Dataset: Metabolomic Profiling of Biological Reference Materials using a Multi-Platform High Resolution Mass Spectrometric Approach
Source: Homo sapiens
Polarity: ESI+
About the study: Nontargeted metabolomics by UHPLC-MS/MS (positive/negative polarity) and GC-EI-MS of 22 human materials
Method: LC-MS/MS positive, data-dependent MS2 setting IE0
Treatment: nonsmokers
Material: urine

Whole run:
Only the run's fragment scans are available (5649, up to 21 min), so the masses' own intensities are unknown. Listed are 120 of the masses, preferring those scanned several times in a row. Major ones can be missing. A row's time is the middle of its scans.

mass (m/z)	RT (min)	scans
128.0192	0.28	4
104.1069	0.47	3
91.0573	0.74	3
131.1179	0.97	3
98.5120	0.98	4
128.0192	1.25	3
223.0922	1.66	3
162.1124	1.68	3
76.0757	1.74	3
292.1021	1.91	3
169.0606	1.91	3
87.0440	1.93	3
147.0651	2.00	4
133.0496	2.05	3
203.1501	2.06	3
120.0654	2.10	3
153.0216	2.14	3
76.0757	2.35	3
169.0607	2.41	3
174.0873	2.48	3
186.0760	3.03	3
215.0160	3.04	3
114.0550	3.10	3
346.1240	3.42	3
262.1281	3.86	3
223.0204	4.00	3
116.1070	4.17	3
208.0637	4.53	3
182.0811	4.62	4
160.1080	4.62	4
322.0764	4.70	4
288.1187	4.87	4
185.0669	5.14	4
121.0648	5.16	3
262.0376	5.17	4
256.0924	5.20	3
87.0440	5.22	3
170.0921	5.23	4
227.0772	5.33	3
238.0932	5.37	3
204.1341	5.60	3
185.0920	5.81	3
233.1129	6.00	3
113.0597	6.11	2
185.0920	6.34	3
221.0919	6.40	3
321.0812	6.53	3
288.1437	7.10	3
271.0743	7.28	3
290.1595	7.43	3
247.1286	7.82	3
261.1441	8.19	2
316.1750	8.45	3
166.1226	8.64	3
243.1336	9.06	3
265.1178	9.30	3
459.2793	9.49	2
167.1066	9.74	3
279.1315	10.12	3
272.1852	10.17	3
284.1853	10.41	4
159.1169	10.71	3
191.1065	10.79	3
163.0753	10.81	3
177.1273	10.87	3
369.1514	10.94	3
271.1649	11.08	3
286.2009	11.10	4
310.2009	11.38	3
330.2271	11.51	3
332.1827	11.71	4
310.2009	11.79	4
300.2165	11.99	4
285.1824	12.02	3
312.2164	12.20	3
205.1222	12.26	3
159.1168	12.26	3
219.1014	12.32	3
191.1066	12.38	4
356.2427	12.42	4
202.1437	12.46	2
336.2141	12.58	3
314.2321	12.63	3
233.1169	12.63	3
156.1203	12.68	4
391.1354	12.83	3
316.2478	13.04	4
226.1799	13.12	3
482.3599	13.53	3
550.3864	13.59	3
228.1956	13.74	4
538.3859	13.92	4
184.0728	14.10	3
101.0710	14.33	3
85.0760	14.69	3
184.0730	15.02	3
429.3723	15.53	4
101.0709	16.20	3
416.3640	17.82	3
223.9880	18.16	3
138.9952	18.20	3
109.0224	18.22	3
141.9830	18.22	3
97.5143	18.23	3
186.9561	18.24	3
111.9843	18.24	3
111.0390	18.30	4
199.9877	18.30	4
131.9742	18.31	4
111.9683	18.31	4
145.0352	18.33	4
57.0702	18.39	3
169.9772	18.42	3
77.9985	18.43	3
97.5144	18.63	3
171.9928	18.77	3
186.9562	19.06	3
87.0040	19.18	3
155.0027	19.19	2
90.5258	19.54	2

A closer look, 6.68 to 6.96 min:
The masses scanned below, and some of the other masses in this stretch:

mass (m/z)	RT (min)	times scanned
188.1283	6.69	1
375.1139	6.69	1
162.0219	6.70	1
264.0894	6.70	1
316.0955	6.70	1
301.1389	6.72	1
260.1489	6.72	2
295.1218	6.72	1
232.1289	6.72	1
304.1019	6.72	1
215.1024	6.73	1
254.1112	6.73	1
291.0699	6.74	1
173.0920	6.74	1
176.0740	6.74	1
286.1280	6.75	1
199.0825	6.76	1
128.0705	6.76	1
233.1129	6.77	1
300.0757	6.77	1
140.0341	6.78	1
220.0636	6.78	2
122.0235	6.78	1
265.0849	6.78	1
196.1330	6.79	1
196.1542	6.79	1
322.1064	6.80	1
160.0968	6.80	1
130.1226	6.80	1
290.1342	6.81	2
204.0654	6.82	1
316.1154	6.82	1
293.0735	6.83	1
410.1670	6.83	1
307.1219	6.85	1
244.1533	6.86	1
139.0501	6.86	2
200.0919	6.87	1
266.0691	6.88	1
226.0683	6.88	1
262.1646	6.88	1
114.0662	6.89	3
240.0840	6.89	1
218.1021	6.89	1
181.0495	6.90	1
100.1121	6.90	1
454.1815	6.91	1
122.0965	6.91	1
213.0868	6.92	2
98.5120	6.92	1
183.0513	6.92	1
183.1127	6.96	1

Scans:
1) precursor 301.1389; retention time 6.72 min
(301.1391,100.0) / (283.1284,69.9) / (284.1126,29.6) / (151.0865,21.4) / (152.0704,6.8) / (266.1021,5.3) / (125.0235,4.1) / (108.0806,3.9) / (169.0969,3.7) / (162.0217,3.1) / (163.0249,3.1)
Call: Ion C13H21N2O6+, likely [M+H]+ of C13H20N2O6; structure open.
Peaks: 301.1391 C13H21N2O6+ (precursor) | 284.1126 C13H18NO6+ (NH3 lost) | 283.1284 C13H19N2O5+ (H2O lost) | 266.1021 C13H16NO5+ (H2O + NH3 lost) | 169.0969 C8H13N2O2+ | 152.0704 C8H10NO2+ | 151.0865 C8H11N2O+ | 125.0235 C6H5O3+ | 108.0806 C7H10N+

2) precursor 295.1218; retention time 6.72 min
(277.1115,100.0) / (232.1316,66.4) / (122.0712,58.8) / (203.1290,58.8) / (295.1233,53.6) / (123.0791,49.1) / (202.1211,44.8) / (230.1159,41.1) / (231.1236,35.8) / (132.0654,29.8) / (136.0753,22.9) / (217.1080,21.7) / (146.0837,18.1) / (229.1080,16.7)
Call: Losses from the precursor: H2O to 277.1115. Ranked ion formulas (unconfirmed): C13H19N4O2S+ 0.82. The first would be C13H18N4O2S as [M+H]+. Under C13H19N4O2S+: assigned product ions: 277.1115 C13H17N4OS+, 231.1236 C12H15N4O+, 229.1080 C12H13N4O+, 217.1080 C11H13N4O+, 203.1290 C11H15N4+, 136.0753 C8H10NO+, 122.0712 C6H8N3+.

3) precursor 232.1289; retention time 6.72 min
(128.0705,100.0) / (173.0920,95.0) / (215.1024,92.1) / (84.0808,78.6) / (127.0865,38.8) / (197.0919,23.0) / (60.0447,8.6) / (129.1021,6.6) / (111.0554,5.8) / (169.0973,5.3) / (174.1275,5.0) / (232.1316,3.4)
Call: Composition C9H18N3O4+; not identified further.
Peaks: 232.1316 C9H18N3O4+ (precursor) | 215.1024 C9H15N2O4+ (NH3 lost) | 197.0919 C9H13N2O3+ (H2O + NH3 lost) | 173.0920 C7H13N2O3+ (C2H5NO lost) | 169.0973 C8H13N2O2+ (CH5NO2 lost) | 129.1021 C6H13N2O+ | 128.0705 C6H10NO2+ | 127.0865 C6H11N2O+ | 111.0554 C5H7N2O+ | 84.0808 C5H10N+ | 60.0447 C2H6NO+

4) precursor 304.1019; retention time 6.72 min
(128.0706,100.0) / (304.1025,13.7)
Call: Ion formula probably C12H18NO8+.
Peaks: 304.1025 C12H18NO8+ (precursor) | 128.0706 C6H10NO2+

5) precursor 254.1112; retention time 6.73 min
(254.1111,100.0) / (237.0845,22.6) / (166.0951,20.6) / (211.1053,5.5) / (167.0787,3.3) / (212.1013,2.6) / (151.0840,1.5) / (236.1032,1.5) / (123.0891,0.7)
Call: [M+Na]+ of C9H17N3O4, probably N-acetylhomocitrulline, CC(=O)NC(CCCCNC(N)=O)C(=O)O. Likely class: Carboxylic acids and derivatives.
Structure candidates for C9H17N3O4 [M+Na]+, most likely first: N-acetylhomocitrulline, CC(=O)NC(CCCCNC(N)=O)C(=O)O 71% | not listed 29%
Peaks: 254.1111 C9H17N3NaO4+ (precursor) | 237.0845 C9H14N2NaO4+ (NH3 lost) | 212.1013 C7H15N3NaO3+ (C2H2O lost) | 211.1053 C8H16N2NaO3+ (HNCO lost) | 167.0787 C6H12N2NaO2+ (C3H5NO2 lost) | 166.0951 C6H13N3NaO+ (C3H4O3 lost) | 151.0840 C6H12N2NaO+

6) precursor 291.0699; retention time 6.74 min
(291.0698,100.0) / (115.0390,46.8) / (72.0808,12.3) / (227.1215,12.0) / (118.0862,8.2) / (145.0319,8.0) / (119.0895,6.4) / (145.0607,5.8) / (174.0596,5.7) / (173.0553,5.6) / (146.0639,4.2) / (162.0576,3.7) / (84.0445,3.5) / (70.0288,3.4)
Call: Ion C10H12N4NaO5+, likely [M+Na]+ of C10H12N4O5; structure open. This ion alone may not settle the call.
Peaks: 291.0698 C10H12N4NaO5+ (precursor) | 173.0553 C6H9N2O4+ | 145.0607 C5H9N2O3+ | 115.0390 C5H7O3+ | 84.0445 C4H6NO+ | 72.0808 C4H10N+ | 70.0288 C3H4NO+

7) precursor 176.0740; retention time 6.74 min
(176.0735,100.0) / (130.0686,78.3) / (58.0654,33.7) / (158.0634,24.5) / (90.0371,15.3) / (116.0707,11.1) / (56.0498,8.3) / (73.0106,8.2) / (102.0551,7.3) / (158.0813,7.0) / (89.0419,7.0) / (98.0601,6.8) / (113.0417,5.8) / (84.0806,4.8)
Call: Composition C7H14NO2S+; not identified further. Likely class: Carboxylic acids and derivatives.
Peaks: 176.0735 C7H14NO2S+ (precursor) | 158.0634 C7H12NOS+ (H2O lost) | 130.0686 C6H12NS+ (CH2O2 lost) | 116.0707 C5H10NO2+ (C2H4S lost) | 113.0417 C6H9S+ (CH5NO2 lost) | 102.0551 C4H8NO2+ (C3H6S lost) | 98.0601 C5H8NO+ (C2H6OS lost) | 90.0371 C3H8NS+ (C4H6O2 lost) | 89.0419 C4H9S+ (C3H5NO2 lost) | 84.0806 C5H10N+ (C2H4O2S lost) | 73.0106 C3H5S+ | 58.0654 C3H8N+ | 56.0498 C3H6N+

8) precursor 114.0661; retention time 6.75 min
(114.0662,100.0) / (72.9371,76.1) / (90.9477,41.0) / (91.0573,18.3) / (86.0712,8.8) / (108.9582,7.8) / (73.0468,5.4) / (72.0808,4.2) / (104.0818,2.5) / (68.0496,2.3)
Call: Ion formula probably C4H8N3O+. Possibly formed in the source. Much of the strong signal is not assigned to this ion.

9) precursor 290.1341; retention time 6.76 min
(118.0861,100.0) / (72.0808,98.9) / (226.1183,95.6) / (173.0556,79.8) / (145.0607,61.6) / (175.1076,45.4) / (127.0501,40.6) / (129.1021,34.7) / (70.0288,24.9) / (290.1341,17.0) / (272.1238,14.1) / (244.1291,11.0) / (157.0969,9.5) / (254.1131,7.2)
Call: Ion C11H20N3O6+, likely [M+H]+ of C11H19N3O6; structure open.
Structure candidates for C11H19N3O6 [M+H]+, most likely first: Asp-Gly-Val, CC(C)C(NC(=O)CNC(=O)C(N)CC(=O)O)C(=O)O 14% | CC(C)C(NC(=O)CNC(=O)CC(N)C(=O)O)C(=O)O (in silico) 4% | not listed 82%
Peaks: 290.1341 C11H20N3O6+ (precursor) | 272.1238 C11H18N3O5+ (H2O lost) | 254.1131 C11H16N3O4+ (2 H2O lost) | 244.1291 C10H18N3O4+ (CH2O2 lost) | 226.1183 C10H16N3O3+ (CH2O2 + H2O lost) | 175.1076 C7H15N2O3+ | 173.0556 C6H9N2O4+ | 157.0969 C7H13N2O2+ | 145.0607 C5H9N2O3+ | 129.1021 C6H13N2O+ | 127.0501 C5H7N2O2+ | 118.0861 C5H12NO2+ | 72.0808 C4H10N+ | 70.0288 C3H4NO+

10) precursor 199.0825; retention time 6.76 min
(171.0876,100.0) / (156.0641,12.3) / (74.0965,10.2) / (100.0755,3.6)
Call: Ion C7H11N4O3+, likely [M+H]+ of C7H10N4O3; structure open. Likely class: Diazines.
Structure candidates for C7H10N4O3 [M+H]+, most likely first: 6-Amino-5-(N-methylformylamino)-1-methyluracil, CN(C=O)c1c(N)n(C)c(=O)[nH]c1=O 23% | not listed 77%
Peaks: 171.0876 C6H11N4O2+ (CO lost) | 156.0641 C5H8N4O2+•

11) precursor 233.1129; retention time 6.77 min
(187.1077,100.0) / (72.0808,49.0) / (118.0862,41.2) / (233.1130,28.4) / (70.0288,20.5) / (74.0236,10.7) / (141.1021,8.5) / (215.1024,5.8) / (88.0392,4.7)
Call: Ion C9H17N2O5+, likely [M+H]+ of C9H16N2O5; structure open.
Structure candidates for C9H16N2O5 [M+H]+, most likely first: CC(C)C(NC(=O)CC(N)C(=O)O)C(=O)O 46% | Aspartyl-Valine, CC(C)C(NC(=O)C(N)CC(=O)O)C(=O)O 17% | not listed 37%
Peaks: 233.1130 C9H17N2O5+ (precursor) | 215.1024 C9H15N2O4+ (H2O lost) | 187.1077 C8H15N2O3+ (CH2O2 lost) | 141.1021 C7H13N2O+ (C2H4O4 lost) | 118.0862 C5H12NO2+ | 88.0392 C3H6NO2+ | 74.0236 C2H4NO2+ | 72.0808 C4H10N+ | 70.0288 C3H4NO+

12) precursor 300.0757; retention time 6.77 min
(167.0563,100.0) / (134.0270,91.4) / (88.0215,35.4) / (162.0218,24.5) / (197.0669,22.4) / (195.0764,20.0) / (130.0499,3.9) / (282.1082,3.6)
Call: Ion formula probably C10H14N5O4S+.
Peaks: 197.0669 C7H9N4O3+ | 195.0764 C9H11N2O3+ | 167.0563 C6H7N4O2+ | 162.0218 C5H8NO3S+ | 134.0270 C4H8NO2S+ | 88.0215 C3H6NS+

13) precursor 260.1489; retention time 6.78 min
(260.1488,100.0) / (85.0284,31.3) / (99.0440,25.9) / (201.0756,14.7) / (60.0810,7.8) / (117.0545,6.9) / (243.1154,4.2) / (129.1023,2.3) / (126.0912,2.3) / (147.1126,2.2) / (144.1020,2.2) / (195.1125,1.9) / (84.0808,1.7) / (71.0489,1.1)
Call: CAR 5:1;O, C12H21NO5, [M+H]+; acylcarnitine by its class-specific fragments.
Peaks: 260.1488 C12H22NO5+ (precursor) | 201.0756 C9H13O5+ (C3H9N lost) | 144.1020 C7H14NO2+ | 126.0912 C7H12NO+ | 117.0545 C5H9O3+ | 99.0440 C5H7O2+ | 85.0284 C4H5O2+ | 84.0808 C5H10N+ | 60.0810 C3H10N+

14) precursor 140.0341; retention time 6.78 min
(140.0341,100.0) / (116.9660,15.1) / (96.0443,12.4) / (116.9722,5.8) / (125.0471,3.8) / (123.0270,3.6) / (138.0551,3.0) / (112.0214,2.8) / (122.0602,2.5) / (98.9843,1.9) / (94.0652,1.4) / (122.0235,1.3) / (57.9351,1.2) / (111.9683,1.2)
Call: Ion C6H6NO3+, likely [M+H]+ of C6H5NO3; structure open.

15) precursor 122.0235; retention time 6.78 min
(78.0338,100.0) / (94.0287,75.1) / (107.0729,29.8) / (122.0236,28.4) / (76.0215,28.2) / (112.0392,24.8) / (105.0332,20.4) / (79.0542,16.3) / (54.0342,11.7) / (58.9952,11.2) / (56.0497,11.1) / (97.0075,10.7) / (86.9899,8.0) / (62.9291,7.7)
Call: Appears at about the same time as scan 14, and the two masses fit one molecule, C6H5NO3, as [M+H]+ there and [M+H-H2O]+ here. That would make the ion C6H4NO2+.
Structure candidates for C6H5NO3 [M+H-H2O]+, most likely first: 4-Hydroxynicotinic acid, O=C(O)c1c[nH]ccc1=O 10% | not listed 90%
Peaks: 122.0236 C6H4NO2+ (precursor) | 94.0287 C5H4NO+ (CO lost) | 78.0338 C5H4N+ (CO2 lost)

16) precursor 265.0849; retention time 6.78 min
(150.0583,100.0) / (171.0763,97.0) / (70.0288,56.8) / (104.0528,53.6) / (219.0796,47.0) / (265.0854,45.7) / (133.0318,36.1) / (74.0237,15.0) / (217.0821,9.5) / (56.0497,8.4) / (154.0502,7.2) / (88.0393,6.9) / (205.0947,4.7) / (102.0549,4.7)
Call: [M+H]+ of C9H16N2O5S, probably CSCCC(NC(=O)CC(N)C(=O)O)C(=O)O.
Structure candidates for C9H16N2O5S [M+H]+, most likely first: CSCCC(NC(=O)CC(N)C(=O)O)C(=O)O 78% | not listed 22%
Peaks: 265.0854 C9H17N2O5S+ (precursor) | 219.0796 C8H15N2O3S+ (CH2O2 lost) | 217.0821 C8H13N2O5+ (CH4S lost) | 171.0763 C7H11N2O3+ (C2H6O2S lost) | 154.0502 C7H8NO3+ | 150.0583 C5H12NO2S+ | 133.0318 C5H9O2S+ | 104.0528 C4H10NS+ | 102.0549 C4H8NO2+ | 88.0393 C3H6NO2+ | 74.0237 C2H4NO2+ | 70.0288 C3H4NO+ | 56.0497 C3H6N+

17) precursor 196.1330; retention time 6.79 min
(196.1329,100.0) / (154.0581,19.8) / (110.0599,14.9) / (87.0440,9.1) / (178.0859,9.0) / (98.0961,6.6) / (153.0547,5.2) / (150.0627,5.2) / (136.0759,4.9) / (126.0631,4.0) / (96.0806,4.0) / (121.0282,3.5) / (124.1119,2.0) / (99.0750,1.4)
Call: Composition C11H18NO2+; not identified further.

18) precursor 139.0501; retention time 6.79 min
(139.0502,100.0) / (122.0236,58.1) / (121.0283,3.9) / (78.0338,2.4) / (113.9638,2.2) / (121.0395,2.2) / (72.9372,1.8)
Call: Composition C6H7N2O2+; not identified further.
Peaks: 139.0502 C6H7N2O2+ (precursor) | 122.0236 C6H4NO2+ (NH3 lost) | 78.0338 C5H4N+ (CH3NO2 lost)

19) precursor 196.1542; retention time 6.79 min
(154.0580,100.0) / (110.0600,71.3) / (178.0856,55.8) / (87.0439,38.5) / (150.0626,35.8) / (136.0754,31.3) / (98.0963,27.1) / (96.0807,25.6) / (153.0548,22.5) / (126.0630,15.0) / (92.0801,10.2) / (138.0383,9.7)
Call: Not annotated.

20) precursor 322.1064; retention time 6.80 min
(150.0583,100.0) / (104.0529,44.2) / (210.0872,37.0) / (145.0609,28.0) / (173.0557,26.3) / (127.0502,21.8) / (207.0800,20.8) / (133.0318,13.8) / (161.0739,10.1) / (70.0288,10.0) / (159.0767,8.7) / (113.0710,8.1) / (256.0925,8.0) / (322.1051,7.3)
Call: [M+H]+ of C11H19N3O6S; a weak lead is Asp-Gly-Met, CSCCC(NC(=O)CNC(=O)C(N)CC(=O)O)C(=O)O or something close to it.
Structure candidates for C11H19N3O6S [M+H]+, most likely first: Asp-Gly-Met, CSCCC(NC(=O)CNC(=O)C(N)CC(=O)O)C(=O)O 11% | not listed 89%
Peaks: 322.1051 C11H20N3O6S+ (precursor) | 256.0925 C10H14N3O5+ | 210.0872 C9H12N3O3+ | 207.0800 C7H15N2O3S+ | 173.0557 C6H9N2O4+ | 161.0739 C6H13N2OS+ | 159.0767 C6H11N2O3+ | 150.0583 C5H12NO2S+ | 145.0609 C5H9N2O3+ | 133.0318 C5H9O2S+ | 127.0502 C5H7N2O2+ | 113.0710 C5H9N2O+ | 104.0529 C4H10NS+ | 70.0288 C3H4NO+

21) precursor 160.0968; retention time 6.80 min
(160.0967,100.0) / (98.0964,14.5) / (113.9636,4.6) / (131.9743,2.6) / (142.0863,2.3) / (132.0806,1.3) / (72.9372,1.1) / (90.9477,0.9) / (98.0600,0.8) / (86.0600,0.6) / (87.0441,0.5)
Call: Ion C7H14NO3+, likely [M+H]+ of C7H13NO3; structure open.
Structure candidates for C7H13NO3 [M+H]+, most likely first: 7-amino-3-oxoheptanoic acid, NCCCCC(=O)CC(=O)O 10% | not listed 90%
Peaks: 160.0967 C7H14NO3+ (precursor) | 142.0863 C7H12NO2+ (H2O lost) | 98.0964 C6H12N+ (CH2O3 lost) | 98.0600 C5H8NO+ (C2H6O2 lost)

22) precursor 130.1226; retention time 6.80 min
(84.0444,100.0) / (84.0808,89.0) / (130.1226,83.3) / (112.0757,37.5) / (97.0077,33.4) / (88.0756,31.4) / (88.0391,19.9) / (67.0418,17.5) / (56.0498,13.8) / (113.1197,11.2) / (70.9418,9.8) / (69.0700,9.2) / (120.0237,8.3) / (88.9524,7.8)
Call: Ion formula probably C7H16NO+.

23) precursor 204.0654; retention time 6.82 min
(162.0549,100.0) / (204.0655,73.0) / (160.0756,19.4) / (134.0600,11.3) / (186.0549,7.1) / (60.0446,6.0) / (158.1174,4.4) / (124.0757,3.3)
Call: Composition C11H10NO3+; not identified further.
Peaks: 204.0655 C11H10NO3+ (precursor) | 186.0549 C11H8NO2+ (H2O lost) | 162.0549 C9H8NO2+ (C2H2O lost) | 160.0756 C10H10NO+ (CO2 lost) | 134.0600 C8H8NO+ (C3H2O2 lost)

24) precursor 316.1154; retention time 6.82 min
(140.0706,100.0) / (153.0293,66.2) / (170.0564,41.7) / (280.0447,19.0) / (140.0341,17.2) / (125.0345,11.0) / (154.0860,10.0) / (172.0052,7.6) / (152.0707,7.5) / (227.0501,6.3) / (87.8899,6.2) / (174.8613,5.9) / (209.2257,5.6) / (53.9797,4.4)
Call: Low-mass fragments fit 154.0860 C8H12NO2+, 153.0293 C6H5N2O3+, 152.0707 C8H10NO2+, 140.0706 C7H10NO2+, 140.0341 C6H6NO3+, 125.0345 C5H5N2O2+. Ranked ion formulas (unconfirmed): C13H14N7O3+ 0.29.

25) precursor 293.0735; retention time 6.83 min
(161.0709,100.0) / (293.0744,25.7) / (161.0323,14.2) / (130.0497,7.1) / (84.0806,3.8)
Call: Losses from the precursor: C5H8O4 to 161.0323. Low-mass fragments fit 130.0497 C5H8NO3+. Ranked ion formulas (unconfirmed): C9H17N4O3S2+ 0.16.

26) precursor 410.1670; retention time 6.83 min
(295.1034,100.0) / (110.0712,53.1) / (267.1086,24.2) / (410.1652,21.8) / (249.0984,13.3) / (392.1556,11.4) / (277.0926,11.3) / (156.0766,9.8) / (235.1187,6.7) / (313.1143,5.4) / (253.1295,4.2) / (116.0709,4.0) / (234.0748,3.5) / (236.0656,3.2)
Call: Ion C17H24N5O7+, likely [M+H]+ of C17H23N5O7; structure open. Likely class: Polypeptides.
Structure candidates for C17H23N5O7 [M+H]+, most likely first: CC(=O)NC(CC(=O)O)C(=O)NC(Cc1cnc[nH]1)C(=O)N1CCCC1C(=O)O (in silico) 22% | not listed 78%
Peaks: 410.1652 C17H24N5O7+ (precursor) | 392.1556 C17H22N5O6+ (H2O lost) | 313.1143 C12H17N4O6+ (C5H7NO lost) | 295.1034 C12H15N4O5+ | 277.0926 C12H13N4O4+ | 267.1086 C11H15N4O4+ | 253.1295 C11H17N4O3+ | 249.0984 C11H13N4O3+ | 235.1187 C11H15N4O2+ | 156.0766 C6H10N3O2+ | 110.0712 C5H8N3+

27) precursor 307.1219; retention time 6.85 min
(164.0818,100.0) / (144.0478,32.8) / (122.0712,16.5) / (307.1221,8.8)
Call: Ion C14H19N4O2S+, likely [M]+ of C14H19N4O2S; structure open. Likely class: Diazines.
Structure candidates for C14H19N4O2S [M]+, most likely first: CC(=O)Nc1nc(C)ncc1C[n+]1csc(CCO)c1C (in silico) 20% | CC(=O)OCCc1sc[n+](Cc2cnc(C)nc2N)c1C 9% | CC(=O)Nc1ccc(C[n+]2csc(CCO)c2C)c(N)n1 3% | not listed 68%
Peaks: 307.1221 C14H19N4O2S+ (precursor) | 164.0818 C8H10N3O+ | 144.0478 C6H10NOS+ | 122.0712 C6H8N3+

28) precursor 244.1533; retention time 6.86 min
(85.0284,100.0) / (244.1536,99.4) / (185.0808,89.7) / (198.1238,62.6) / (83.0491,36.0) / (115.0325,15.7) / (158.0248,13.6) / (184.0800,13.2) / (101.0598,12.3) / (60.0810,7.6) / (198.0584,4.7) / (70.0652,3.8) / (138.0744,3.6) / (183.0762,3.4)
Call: acylcarnitine; CAR 5:1; C12H21NO4; [M+H]+.
Peaks: 244.1536 C12H22NO4+ (precursor) | 185.0808 C9H13O4+ (C3H9N lost) | 101.0598 C5H9O2+ | 85.0284 C4H5O2+ | 83.0491 C5H7O+ | 60.0810 C3H10N+

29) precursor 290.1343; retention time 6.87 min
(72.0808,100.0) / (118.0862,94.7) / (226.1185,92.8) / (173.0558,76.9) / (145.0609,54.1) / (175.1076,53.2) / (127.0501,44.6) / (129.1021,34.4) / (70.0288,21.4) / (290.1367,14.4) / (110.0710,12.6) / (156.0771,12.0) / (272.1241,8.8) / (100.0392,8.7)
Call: Ion C11H20N3O6+, likely [M+H]+ of C11H19N3O6; structure open. Likely class: Polypeptides.
Structure candidates for C11H19N3O6 [M+H]+, most likely first: Asp-Gly-Val, CC(C)C(NC(=O)CNC(=O)C(N)CC(=O)O)C(=O)O 43% | not listed 57%
Peaks: 290.1367 C11H20N3O6+ (precursor) | 272.1241 C11H18N3O5+ (H2O lost) | 226.1185 C10H16N3O3+ (CH2O2 + H2O lost) | 175.1076 C7H15N2O3+ | 173.0558 C6H9N2O4+ | 156.0771 C6H10N3O2+ | 145.0609 C5H9N2O3+ | 129.1021 C6H13N2O+ | 127.0501 C5H7N2O2+ | 118.0862 C5H12NO2+ | 110.0710 C5H8N3+ | 100.0392 C4H6NO2+ | 72.0808 C4H10N+ | 70.0288 C3H4NO+

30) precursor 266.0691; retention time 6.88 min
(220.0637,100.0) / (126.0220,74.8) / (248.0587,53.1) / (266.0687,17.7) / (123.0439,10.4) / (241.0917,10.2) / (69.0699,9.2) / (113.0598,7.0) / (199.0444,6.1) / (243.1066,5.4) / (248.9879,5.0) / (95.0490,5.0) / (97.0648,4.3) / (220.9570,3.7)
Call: Ion C9H16NO6S+, likely [M+H]+ of C9H15NO6S; structure open.
Structure candidates for C9H15NO6S [M+H]+, most likely first: O=C(O)CC=CCCC(=O)NCCS(=O)(=O)O (in silico) 10% | not listed 90%
Peaks: 266.0687 C9H16NO6S+ (precursor) | 248.0587 C9H14NO5S+ (H2O lost) | 220.0637 C8H14NO4S+ (CH2O2 lost) | 126.0220 C2H8NO3S+ | 123.0439 C7H7O2+ | 113.0598 C6H9O2+ | 97.0648 C6H9O+ | 95.0490 C6H7O+ | 69.0699 C5H9+

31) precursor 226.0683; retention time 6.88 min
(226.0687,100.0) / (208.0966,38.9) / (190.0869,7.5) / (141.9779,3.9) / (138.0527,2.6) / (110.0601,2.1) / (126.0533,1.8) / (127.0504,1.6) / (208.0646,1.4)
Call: Composition C8H13NNaO5+; not identified further. This ion alone may not settle the call.

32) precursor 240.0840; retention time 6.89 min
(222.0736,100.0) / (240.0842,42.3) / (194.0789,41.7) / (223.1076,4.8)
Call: Ion C9H15NNaO5+, likely [M+Na]+ of C9H15NO5; structure open. This ion alone may not settle the call.
Peaks: 240.0842 C9H15NNaO5+ (precursor) | 222.0736 C9H13NNaO4+ (H2O lost) | 194.0789 C8H13NNaO3+ (CH2O2 lost)

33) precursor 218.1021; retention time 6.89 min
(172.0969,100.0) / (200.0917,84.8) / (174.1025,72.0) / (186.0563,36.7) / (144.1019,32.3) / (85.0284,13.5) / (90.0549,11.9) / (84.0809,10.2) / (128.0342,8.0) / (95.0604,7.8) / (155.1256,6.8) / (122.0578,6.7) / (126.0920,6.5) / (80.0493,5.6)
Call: Elutes with scan 32, and the two masses fit one molecule, C9H15NO5, as [M+Na]+ there and [M+H]+ here. So this ion is probably C9H16NO5+.
Peaks: 200.0917 C9H14NO4+ (H2O lost) | 172.0969 C8H14NO3+ (CH2O2 lost) | 144.1019 C7H14NO2+ (C2H2O3 lost) | 128.0342 C5H6NO3+ (C4H10O2 lost) | 126.0920 C7H12NO+ (C2H4O4 lost) | 90.0549 C3H8NO2+ | 85.0284 C4H5O2+ | 84.0809 C5H10N+ | 80.0493 C5H6N+

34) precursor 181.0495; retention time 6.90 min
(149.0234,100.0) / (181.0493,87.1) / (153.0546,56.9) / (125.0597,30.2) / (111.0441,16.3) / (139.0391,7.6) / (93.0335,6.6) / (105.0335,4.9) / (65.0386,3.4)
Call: Composition C9H9O4+; not identified further. Likely class: Phenols.
Peaks: 181.0493 C9H9O4+ (precursor) | 153.0546 C8H9O3+ (CO lost) | 149.0234 C8H5O3+ (CH4O lost) | 139.0391 C7H7O3+ (C2H2O lost) | 125.0597 C7H9O2+ (C2O2 lost) | 111.0441 C6H7O2+ (C3H2O2 lost) | 105.0335 C7H5O+ (C2H4O3 lost) | 93.0335 C6H5O+ (C3H4O3 lost)

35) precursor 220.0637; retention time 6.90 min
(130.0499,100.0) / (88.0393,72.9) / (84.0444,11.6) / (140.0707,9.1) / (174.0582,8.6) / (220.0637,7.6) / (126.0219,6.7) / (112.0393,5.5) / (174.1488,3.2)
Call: Composition C8H14NO4S+; not identified further. Likely class: Carboxylic acids and derivatives.
Peaks: 220.0637 C8H14NO4S+ (precursor) | 174.0582 C7H12NO2S+ (CH2O2 lost) | 140.0707 C7H10NO2+ (CH4O2S lost) | 130.0499 C5H8NO3+ (C3H6OS lost) | 126.0219 C2H8NO3S+ (C6H6O lost) | 112.0393 C5H6NO2+ | 88.0393 C3H6NO2+ | 84.0444 C4H6NO+

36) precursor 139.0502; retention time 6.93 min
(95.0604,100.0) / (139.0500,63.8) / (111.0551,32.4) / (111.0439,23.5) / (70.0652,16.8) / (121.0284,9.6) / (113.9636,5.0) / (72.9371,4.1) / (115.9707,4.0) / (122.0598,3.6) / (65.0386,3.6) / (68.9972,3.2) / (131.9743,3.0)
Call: Ion C6H7N2O2+, likely [M+H]+ of C6H6N2O2; structure open.
Peaks: 139.0500 C6H7N2O2+ (precursor) | 111.0551 C5H7N2O+ (CO lost) | 95.0604 C5H7N2+ (CO2 lost)

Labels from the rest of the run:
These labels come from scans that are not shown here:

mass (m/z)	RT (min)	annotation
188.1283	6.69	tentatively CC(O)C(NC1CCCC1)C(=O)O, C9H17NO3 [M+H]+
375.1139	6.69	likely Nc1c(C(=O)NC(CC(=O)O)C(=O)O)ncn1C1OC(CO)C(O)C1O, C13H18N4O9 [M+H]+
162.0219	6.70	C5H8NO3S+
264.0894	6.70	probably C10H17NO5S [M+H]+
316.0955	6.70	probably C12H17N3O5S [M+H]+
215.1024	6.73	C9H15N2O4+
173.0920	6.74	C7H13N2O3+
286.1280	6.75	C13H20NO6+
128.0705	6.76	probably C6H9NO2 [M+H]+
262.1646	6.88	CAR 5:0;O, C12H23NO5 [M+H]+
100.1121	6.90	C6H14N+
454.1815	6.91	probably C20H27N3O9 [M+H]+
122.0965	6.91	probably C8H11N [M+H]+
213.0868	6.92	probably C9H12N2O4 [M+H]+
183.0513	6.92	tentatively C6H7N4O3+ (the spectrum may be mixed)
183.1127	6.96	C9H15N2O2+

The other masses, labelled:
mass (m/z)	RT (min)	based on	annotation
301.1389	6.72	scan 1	probably C13H20N2O6 [M+H]+
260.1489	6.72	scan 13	CAR 5:1;O, C12H21NO5 [M+H]+
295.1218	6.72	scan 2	unknown
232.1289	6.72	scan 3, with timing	probably [M+H]+ of the molecule that gives 254.1112 (likely N-acetylhomocitrulline)
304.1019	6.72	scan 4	tentatively C12H18NO8+
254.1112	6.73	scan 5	likely N-acetylhomocitrulline, C9H17N3O4 [M+Na]+
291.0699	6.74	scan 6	probably C10H12N4O5 [M+Na]+
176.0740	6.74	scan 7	C7H14NO2S+
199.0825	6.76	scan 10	probably C7H10N4O3 [M+H]+
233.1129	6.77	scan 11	probably C9H16N2O5 [M+H]+
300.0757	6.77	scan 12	tentatively C10H14N5O4S+
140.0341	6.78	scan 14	probably C6H5NO3 [M+H]+
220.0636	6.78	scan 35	C8H14NO4S+
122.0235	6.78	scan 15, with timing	probably [M+H-H2O]+ of the molecule that gives 140.0341 (C6H5NO3)
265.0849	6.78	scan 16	likely CSCCC(NC(=O)CC(N)C(=O)O)C(=O)O, C9H16N2O5S [M+H]+
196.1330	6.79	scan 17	probably C11H18NO2+
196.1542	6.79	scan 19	unknown
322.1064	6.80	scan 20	tentatively Asp-Gly-Met or an isomer, C11H19N3O6S [M+H]+
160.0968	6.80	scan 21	probably C7H13NO3 [M+H]+
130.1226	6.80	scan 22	tentatively C7H16NO+
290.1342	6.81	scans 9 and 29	probably C11H19N3O6 [M+H]+
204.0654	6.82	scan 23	C11H10NO3+
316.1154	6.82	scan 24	unknown
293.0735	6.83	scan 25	unknown
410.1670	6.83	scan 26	probably C17H23N5O7 [M+H]+
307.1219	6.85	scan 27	probably C14H19N4O2S [M]+
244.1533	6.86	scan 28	CAR 5:1, C12H21NO4 [M+H]+
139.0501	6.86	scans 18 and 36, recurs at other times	probably C6H6N2O2 [M+H]+ (perhaps background, or a peak's tail)
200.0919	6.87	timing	probably [M+H-H2O]+ of the molecule that gives 218.1021 (C9H15NO5)
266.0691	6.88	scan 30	probably C9H15NO6S [M+H]+
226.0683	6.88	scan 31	probably C8H13NNaO5+
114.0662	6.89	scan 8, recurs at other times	tentatively C4H8N3O+ (the spectrum may be mixed) (perhaps background, or a peak's tail)
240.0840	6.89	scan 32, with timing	probably [M+Na]+ of the molecule that gives 218.1021 (C9H15NO5)
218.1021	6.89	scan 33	probably C9H15NO5 [M+H]+
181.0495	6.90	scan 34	C9H9O4+
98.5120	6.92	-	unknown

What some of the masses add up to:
- At 6.73 min, 2 masses probably come from one molecule, likely N-acetylhomocitrulline (C9H17N3O4): 254.1112 [M+Na]+ and 232.1289 [M+H]+.
- At 6.78 min, 2 masses probably come from one molecule, C6H5NO3: 140.0341 [M+H]+ and 122.0235 [M+H-H2O]+.
- At 6.89 min, 3 masses probably come from one molecule, C9H15NO5: 218.1021 [M+H]+, 240.0840 [M+Na]+ and 200.0919 [M+H-H2O]+.